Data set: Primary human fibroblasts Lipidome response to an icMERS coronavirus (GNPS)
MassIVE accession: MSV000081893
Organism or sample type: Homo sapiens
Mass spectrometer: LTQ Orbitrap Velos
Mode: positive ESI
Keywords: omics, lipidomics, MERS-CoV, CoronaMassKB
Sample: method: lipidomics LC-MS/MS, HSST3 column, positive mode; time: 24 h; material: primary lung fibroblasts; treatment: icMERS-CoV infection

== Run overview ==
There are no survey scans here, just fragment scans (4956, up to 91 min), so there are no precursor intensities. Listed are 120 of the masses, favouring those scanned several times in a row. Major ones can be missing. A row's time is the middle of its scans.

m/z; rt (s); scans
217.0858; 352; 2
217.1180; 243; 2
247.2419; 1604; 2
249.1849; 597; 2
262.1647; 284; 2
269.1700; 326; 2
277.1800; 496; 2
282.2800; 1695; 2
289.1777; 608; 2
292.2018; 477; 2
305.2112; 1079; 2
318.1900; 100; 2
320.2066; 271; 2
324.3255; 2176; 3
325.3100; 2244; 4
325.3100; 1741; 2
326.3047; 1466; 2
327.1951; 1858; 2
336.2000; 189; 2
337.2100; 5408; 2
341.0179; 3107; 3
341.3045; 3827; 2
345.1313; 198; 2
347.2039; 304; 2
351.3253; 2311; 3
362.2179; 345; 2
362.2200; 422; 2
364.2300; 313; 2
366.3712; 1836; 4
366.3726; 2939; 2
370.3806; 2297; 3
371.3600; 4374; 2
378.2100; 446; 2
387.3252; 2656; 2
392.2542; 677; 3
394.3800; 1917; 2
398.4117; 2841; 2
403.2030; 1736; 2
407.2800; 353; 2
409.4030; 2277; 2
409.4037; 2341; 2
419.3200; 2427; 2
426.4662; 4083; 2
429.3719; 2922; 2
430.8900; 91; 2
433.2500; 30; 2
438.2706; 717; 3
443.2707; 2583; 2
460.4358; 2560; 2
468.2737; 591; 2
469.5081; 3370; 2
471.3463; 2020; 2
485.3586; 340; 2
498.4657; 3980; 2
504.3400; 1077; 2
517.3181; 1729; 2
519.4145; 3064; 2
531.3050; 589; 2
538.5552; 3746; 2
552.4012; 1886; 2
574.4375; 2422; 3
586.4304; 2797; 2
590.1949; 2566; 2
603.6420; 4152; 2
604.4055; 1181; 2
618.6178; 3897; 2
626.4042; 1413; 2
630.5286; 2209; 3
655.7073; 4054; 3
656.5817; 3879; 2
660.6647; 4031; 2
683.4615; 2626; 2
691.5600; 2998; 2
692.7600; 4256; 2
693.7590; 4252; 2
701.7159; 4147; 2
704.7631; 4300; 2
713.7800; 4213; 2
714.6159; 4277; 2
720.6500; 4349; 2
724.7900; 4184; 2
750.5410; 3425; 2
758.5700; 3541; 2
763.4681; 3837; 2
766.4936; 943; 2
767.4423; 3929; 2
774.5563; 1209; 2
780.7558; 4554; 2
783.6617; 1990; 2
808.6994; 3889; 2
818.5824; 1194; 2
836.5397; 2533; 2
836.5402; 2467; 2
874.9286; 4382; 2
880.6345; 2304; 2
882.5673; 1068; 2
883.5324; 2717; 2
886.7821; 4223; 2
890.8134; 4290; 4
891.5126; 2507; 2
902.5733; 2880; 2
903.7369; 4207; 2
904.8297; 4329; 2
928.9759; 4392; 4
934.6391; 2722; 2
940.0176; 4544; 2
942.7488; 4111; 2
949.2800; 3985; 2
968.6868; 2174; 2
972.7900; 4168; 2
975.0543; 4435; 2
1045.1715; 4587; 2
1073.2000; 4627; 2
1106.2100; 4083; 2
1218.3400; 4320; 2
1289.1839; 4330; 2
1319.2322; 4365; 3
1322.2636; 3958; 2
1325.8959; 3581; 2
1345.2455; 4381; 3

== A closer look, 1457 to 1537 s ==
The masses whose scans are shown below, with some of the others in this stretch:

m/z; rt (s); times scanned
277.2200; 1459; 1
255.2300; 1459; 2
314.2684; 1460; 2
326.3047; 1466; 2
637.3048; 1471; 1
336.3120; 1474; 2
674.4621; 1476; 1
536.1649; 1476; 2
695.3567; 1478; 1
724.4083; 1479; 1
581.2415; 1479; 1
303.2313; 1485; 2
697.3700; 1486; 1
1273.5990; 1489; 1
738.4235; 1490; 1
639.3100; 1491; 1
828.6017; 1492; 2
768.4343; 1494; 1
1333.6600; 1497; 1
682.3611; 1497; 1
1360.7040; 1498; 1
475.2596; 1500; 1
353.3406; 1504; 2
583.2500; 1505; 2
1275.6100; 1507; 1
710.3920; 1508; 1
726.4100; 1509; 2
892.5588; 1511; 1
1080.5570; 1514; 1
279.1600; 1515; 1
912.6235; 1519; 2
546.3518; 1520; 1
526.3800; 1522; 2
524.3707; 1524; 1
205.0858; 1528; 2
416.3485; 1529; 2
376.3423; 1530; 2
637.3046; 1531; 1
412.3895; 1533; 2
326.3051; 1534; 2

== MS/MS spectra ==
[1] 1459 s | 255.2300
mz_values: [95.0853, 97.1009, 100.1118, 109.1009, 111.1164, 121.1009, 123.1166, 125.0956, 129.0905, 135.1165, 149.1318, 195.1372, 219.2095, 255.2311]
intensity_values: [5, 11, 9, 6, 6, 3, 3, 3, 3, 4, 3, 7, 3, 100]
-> Ion formula C16H31O2+; adduct and structure open.
Annotated peaks:
  95.0853: C7H11+
  97.1009: C7H13+
  109.1009: C8H13+
  111.1164: C8H15+
  121.1009: C9H13+
  123.1166: C9H15+
  125.0956: C8H13O+
  129.0905: C7H13O2+
  135.1165: C10H15+
  219.2095: C16H27+ (2 H2O lost)
  255.2311: C16H31O2+ precursor

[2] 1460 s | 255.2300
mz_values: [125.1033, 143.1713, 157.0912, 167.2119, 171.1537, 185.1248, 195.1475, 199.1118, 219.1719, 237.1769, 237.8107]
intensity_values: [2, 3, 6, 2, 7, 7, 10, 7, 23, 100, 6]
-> Best ion formula, uncertain: C16H31O2+. A better scan would help confirm this. Some main peaks are unassigned, so the spectrum may be mixed.

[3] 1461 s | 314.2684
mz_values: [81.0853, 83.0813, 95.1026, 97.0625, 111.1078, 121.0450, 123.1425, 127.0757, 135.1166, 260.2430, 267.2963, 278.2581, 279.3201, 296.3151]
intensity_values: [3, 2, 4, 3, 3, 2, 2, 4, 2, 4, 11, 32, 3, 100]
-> Best ion formula, uncertain: C18H36NO3+. Some main peaks are unassigned, so the spectrum may be mixed.

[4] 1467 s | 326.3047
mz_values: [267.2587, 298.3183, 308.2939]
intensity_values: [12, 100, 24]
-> Ion formula C20H40NO2+; adduct and structure open. A better scan would help confirm this. Some main peaks are unassigned, so the spectrum may be mixed.

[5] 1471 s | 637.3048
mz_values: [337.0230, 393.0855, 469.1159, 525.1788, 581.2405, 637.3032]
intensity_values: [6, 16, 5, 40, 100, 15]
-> Best ion formula, uncertain: C33H51O8P2+. This ion alone may not settle the call.
Annotated peaks:
  337.0230: C11H15O8P2+
  393.0855: C15H23O8P2+
  469.1159: C21H27O8P2+
  525.1788: C25H35O8P2+
  581.2405: C29H43O8P2+ (C4H8 lost)
  637.3032: C33H51O8P2+ precursor

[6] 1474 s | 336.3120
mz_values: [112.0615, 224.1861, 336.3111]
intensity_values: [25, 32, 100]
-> Tentatively CC(C)(C)CC(C)(C)Nc1ncnc(NC(C)(C)CC(C)(C)C)n1 (C19H37N5, [M+H]+). Likely class: Triazines.
Annotated peaks:
  224.1861: C11H22N5+
  336.3111: C19H38N5+ precursor
Structure candidates for C19H37N5 [M+H]+, most likely first:
  CC(C)(C)CC(C)(C)Nc1ncnc(NC(C)(C)CC(C)(C)C)n1, p=51%
  2-N,4-N-bis(2-ethylhexyl)-1,3,5-triazine-2,4-diamine, CCCCC(CC)CNc1ncnc(NCC(CC)CCCC)n1, p=6%
  CCC(C)(C)C(C)(C)Nc1ncnc(NC(C)(C)C(C)(C)CC)n1, p=3%
  something else, p=40%

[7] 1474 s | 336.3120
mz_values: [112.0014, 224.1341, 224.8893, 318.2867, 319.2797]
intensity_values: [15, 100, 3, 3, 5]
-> Ion formula C19H38N5+; adduct and structure open. A better scan would help confirm this. Some main peaks are unassigned, so the spectrum may be mixed.

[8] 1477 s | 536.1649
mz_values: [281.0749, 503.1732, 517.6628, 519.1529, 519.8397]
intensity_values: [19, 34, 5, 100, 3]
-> Likely siloxane background ion. A better scan would help confirm this.

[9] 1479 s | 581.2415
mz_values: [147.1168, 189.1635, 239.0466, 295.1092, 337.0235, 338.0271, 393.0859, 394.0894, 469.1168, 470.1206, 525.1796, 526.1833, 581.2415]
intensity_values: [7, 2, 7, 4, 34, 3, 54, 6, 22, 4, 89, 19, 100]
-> Neutral losses: C4H8 to 525.1796. By mass alone: 147.1168 C11H15+.

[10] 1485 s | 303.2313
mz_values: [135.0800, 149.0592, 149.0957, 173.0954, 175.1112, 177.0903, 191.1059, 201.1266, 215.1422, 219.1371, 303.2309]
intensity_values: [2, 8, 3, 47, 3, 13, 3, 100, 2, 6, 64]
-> Ion formula C20H31O2+; adduct and structure open.
Annotated peaks:
  149.0592: C9H9O2+
  173.0954: C12H13O+
  177.0903: C11H13O2+
  201.1266: C14H17O+
  219.1371: C14H19O2+ (C6H12 lost)
  303.2309: C20H31O2+ precursor

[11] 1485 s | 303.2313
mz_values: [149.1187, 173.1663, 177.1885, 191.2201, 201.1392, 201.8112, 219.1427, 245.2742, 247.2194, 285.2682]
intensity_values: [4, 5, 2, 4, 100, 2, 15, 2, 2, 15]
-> Ion formula C20H31O2+; adduct and structure open. A better scan would help confirm this. Some main peaks are unassigned, so the spectrum may be mixed.

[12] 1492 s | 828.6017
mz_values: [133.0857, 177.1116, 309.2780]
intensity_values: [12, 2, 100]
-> Tentatively CCCCCCCCC=CCCCCCCCC(=O)OCCOCCOCCOCCOCCOCCOCCOCCOCCOCCOCCOCCO or a related isomer (C42H82O14, [M+NH4]+).
Annotated peaks:
  133.0857: C6H13O3+
  309.2780: C20H37O2+
Structure candidates for C42H82O14 [M+NH4]+, most likely first:
  CCCCCCCCC=CCCCCCCCC(=O)OCCOCCOCCOCCOCCOCCOCCOCCOCCOCCOCCOCCO, p=36%
  CCCCCCCCC=CCCCCCCCC(=O)C(O)COCCOCCOCCOCCOCCOCCOCCOCCOCCOCCOCCO, p=13%
  something else, p=51%

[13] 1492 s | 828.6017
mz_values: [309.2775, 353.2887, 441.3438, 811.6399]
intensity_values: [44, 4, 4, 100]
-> Ion formula C42H86NO14+; adduct and structure open. A better scan would help confirm this. Some main peaks are unassigned, so the spectrum may be mixed.

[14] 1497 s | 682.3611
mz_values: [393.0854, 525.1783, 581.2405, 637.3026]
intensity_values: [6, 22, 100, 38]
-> Neutral losses: C2H7N to 637.3026. Formula candidates: C35H56NO10S+, score 0.21; C31H56NO15+, score 0.17.

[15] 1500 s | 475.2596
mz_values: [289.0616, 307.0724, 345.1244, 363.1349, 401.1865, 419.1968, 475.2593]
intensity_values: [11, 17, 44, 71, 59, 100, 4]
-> Neutral losses: C4H8 to 419.1968. Formula candidates: C27H40O5P+, score 0.51; C29H35N2O4+, score 0.24. Top candidate: [M+H]+ of C27H39O5P. Assuming C27H40O5P+: assigned product ions: 419.1968 C23H32O5P+, 401.1865 C23H30O4P+, 363.1349 C19H24O5P+, 345.1244 C19H22O4P+, 307.0724 C15H16O5P+, 289.0616 C15H14O4P+.

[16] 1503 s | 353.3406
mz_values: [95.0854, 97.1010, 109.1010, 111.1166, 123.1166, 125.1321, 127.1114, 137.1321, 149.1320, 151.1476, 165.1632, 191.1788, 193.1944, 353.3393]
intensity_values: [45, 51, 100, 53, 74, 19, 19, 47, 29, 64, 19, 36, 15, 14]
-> Likely formula C23H44O2 ([M+H]+, ion C23H45O2+).
Annotated peaks:
  95.0854: C7H11+
  97.1010: C7H13+
  109.1010: C8H13+
  111.1166: C8H15+
  123.1166: C9H15+
  125.1321: C9H17+
  127.1114: C8H15O+
  137.1321: C10H17+
  149.1320: C11H17+
  151.1476: C11H19+
  165.1632: C12H21+
  191.1788: C14H23+
  193.1944: C14H25+
  353.3393: C23H45O2+ precursor

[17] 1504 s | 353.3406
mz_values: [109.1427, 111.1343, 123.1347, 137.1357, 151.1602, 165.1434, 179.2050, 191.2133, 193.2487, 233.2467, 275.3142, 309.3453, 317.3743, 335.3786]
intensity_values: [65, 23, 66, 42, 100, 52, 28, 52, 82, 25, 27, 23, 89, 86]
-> Ion formula C23H45O2+; adduct and structure open. A better scan would help confirm this. Some main peaks are unassigned, so the spectrum may be mixed.

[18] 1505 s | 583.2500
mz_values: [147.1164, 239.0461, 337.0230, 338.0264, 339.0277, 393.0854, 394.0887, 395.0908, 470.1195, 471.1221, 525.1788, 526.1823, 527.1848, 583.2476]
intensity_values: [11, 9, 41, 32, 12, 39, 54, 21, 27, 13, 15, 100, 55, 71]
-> Neutral losses: C4H8 to 527.1848. By mass alone: 147.1164 C11H15+.

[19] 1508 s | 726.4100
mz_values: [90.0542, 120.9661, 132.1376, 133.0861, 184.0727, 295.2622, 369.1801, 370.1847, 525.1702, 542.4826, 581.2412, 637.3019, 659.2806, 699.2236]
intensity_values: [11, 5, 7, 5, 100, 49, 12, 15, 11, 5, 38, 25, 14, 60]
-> By mass alone: 133.0861 C6H13O3+, 132.1376 C7H18NO+, 90.0542 C3H8NO2+.

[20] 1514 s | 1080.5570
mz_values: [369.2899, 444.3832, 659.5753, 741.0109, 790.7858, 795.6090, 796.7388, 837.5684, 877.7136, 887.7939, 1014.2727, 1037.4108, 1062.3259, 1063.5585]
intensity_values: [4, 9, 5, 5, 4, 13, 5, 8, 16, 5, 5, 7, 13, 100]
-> Best ion formula, uncertain: C51H86NO23+. Likely class: Steroids and steroid derivatives.
Annotated peaks:
  444.3832: C29H50NO2+
  659.5753: C46H75O2+
  837.5684: C47H81O12+
  1063.5585: C51H85NO22+•

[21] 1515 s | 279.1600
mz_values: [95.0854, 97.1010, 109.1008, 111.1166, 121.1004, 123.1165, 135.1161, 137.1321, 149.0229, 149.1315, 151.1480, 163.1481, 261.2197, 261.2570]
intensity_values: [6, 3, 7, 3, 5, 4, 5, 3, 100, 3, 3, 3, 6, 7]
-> Likely formula C16H22O4 ([M+H]+, ion C16H23O4+). Likely class: Benzene and substituted derivatives.
Annotated peaks:
  95.0854: C7H11+
  109.1008: C8H13+
  121.1004: C9H13+
  135.1161: C10H15+
  149.0229: C8H5O3+

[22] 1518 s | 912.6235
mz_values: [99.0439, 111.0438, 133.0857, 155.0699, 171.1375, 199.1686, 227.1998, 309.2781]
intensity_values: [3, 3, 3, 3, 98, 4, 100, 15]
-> Best ion formula, uncertain: C46H90NO16+.
Annotated peaks:
  171.1375: C10H19O2+
  227.1998: C14H27O2+
  309.2781: C20H37O2+

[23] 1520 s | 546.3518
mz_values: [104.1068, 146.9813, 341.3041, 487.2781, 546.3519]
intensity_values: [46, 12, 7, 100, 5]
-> C26H54NO7P, seen as [M+Na]+: LPC 18:0. Compound class: lysophosphatidylcholine.
Annotated peaks:
  104.1068: C5H14NO+
  146.9813: C2H5NaO4P+
  341.3041: C21H41O3+
  487.2781: C23H45NaO7P+ (C3H9N lost)
  546.3519: C26H54NNaO7P+ precursor

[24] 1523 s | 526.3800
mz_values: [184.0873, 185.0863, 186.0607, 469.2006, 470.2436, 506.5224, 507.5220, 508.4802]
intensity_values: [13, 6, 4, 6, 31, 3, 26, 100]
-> Best ion formula, uncertain: C26H55NO7P+. What was isolated is the M+2 isotope of that ion.

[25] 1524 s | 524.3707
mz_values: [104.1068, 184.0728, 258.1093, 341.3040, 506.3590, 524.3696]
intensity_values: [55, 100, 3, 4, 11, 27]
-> Comes out with scan 23, and together they fit one molecule, C26H54NO7P, as [M+Na]+ there and [M+H]+ here. lysophosphatidylcholine; LPC 18:0; C26H54NO7P; [M+H]+. Branching and the place of the chain on the backbone are not determined.
Annotated peaks:
  104.1068: C5H14NO+
  184.0728: C5H15NO4P+
  506.3590: C26H53NO6P+ (H2O lost)
  524.3696: C26H55NO7P+ precursor

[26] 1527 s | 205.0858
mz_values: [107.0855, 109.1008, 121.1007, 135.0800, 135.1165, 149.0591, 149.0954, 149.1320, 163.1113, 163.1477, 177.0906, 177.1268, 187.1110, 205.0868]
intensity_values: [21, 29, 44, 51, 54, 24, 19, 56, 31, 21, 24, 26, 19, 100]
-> Ion formula C12H13O3+; adduct and structure open.

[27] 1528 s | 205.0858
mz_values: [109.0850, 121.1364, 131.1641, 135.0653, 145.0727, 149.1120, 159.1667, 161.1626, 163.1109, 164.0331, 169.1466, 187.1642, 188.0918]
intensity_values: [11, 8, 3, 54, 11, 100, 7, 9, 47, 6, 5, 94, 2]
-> Ion formula C12H13O3+; adduct and structure open. A better scan would help confirm this. Some main peaks are unassigned, so the spectrum may be mixed.

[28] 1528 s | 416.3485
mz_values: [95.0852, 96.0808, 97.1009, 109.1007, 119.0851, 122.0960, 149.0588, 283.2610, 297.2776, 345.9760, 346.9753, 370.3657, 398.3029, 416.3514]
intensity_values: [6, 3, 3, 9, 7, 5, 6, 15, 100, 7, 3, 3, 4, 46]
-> Best ion formula, uncertain: C25H47NNaO2+. This ion alone may not settle the call.
Annotated peaks:
  95.0852: C7H11+
  109.1007: C8H13+
  119.0851: C9H11+
  122.0960: C8H12N+
  283.2610: C18H35O2+
  297.2776: C19H37O2+
  416.3514: C25H47NNaO2+ precursor

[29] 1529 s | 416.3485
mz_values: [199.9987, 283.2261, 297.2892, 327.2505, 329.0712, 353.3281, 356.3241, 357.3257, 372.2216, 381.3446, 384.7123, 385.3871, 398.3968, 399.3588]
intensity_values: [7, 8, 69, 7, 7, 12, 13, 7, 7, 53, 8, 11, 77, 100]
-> Best ion formula, uncertain: C25H47NNaO2+. This ion alone may not settle the call. Some main peaks are unassigned, so the spectrum may be mixed.

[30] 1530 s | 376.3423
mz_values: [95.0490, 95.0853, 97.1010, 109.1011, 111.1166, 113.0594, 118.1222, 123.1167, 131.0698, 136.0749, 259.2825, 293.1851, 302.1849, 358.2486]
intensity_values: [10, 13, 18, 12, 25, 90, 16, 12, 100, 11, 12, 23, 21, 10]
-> Best ion formula, uncertain: C21H46NO4+.
Annotated peaks:
  95.0490: C6H7O+
  95.0853: C7H11+
  97.1010: C7H13+
  109.1011: C8H13+
  111.1166: C8H15+
  113.0594: C6H9O2+
  123.1167: C9H15+
  131.0698: C6H11O3+
Structure candidates for C21H42O4 [M+NH4]+, most likely first:
  2-methyl-6-[(2R)-pentadecan-2-yl]oxyoxane-3,5-diol, CCCCCCCCCCCCCC(C)OC1OC(C)C(O)CC1O, p=32%
  something else, p=68%

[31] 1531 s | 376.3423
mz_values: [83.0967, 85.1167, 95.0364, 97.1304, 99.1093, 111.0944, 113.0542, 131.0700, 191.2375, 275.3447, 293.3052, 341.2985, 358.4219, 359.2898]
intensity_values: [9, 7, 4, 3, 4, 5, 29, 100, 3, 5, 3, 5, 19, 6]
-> Formula candidates: C21H46NO4+, score 0.10.

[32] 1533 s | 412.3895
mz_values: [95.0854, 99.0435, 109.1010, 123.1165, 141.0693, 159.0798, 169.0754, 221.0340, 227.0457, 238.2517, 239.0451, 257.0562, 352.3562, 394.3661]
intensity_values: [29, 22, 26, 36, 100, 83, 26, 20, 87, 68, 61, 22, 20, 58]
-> By mass alone: 141.0693 C11H9+, 123.1165 C9H15+, 109.1010 C8H13+, 95.0854 C7H11+.

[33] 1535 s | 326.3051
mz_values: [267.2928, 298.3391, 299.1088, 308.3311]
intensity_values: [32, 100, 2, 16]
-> Best ion formula, uncertain: C20H40NO2+. Some main peaks are unassigned, so the spectrum may be mixed.

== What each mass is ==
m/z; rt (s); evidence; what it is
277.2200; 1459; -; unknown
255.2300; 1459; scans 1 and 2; C16H31O2+
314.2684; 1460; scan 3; tentatively C18H36NO3+ (the spectrum may be mixed)
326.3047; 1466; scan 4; probably C20H40NO2+ (the spectrum may be mixed)
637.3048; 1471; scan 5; tentatively C33H51O8P2+
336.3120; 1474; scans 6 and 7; tentatively CC(C)(C)CC(C)(C)Nc1ncnc(NC(C)(C)CC(C)(C)C)n1, C19H37N5 [M+H]+, usually a lab contaminant
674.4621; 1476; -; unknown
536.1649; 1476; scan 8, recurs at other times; probably a siloxane background ion (perhaps background, or a peak's tail)
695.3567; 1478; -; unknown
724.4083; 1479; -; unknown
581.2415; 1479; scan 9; unknown
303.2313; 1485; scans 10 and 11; C20H31O2+
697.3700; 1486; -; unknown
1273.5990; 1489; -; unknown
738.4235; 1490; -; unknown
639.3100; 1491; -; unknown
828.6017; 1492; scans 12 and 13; tentatively CCCCCCCCC=CCCCCCCCC(=O)OCCOCCOCCOCCOCCOCCOCCOCCOCCOCCOCCOCCO or an isomer, C42H82O14 [M+NH4]+, usually a lab contaminant
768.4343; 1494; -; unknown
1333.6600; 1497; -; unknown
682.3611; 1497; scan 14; unknown
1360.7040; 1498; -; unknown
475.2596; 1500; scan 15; unknown
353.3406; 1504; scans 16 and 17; probably C23H44O2 [M+H]+
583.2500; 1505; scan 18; unknown
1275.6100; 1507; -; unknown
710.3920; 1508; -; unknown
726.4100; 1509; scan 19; unknown
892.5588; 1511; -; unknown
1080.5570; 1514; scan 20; tentatively C51H86NO23+
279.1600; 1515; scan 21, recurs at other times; probably C16H22O4 [M+H]+ (perhaps background, or a peak's tail)
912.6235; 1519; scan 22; tentatively C46H90NO16+
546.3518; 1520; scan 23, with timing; probably [M+Na]+ of the molecule that gives 524.3707 (LPC 18:0)
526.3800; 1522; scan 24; perhaps an isotope peak of C26H55NO7P+
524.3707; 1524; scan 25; LPC 18:0, C26H54NO7P [M+H]+
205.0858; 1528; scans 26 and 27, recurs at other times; probably C12H13O3+ (perhaps background, or a peak's tail)
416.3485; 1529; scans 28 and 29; tentatively C25H47NNaO2+
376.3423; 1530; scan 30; tentatively C21H46NO4+
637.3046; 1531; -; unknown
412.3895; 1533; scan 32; unknown
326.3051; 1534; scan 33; tentatively C20H40NO2+ (the spectrum may be mixed)

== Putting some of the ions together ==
- At 1524 s, 2 masses probably come from one molecule, LPC 18:0 (C26H54NO7P): 524.3707 [M+H]+ and 546.3518 [M+Na]+.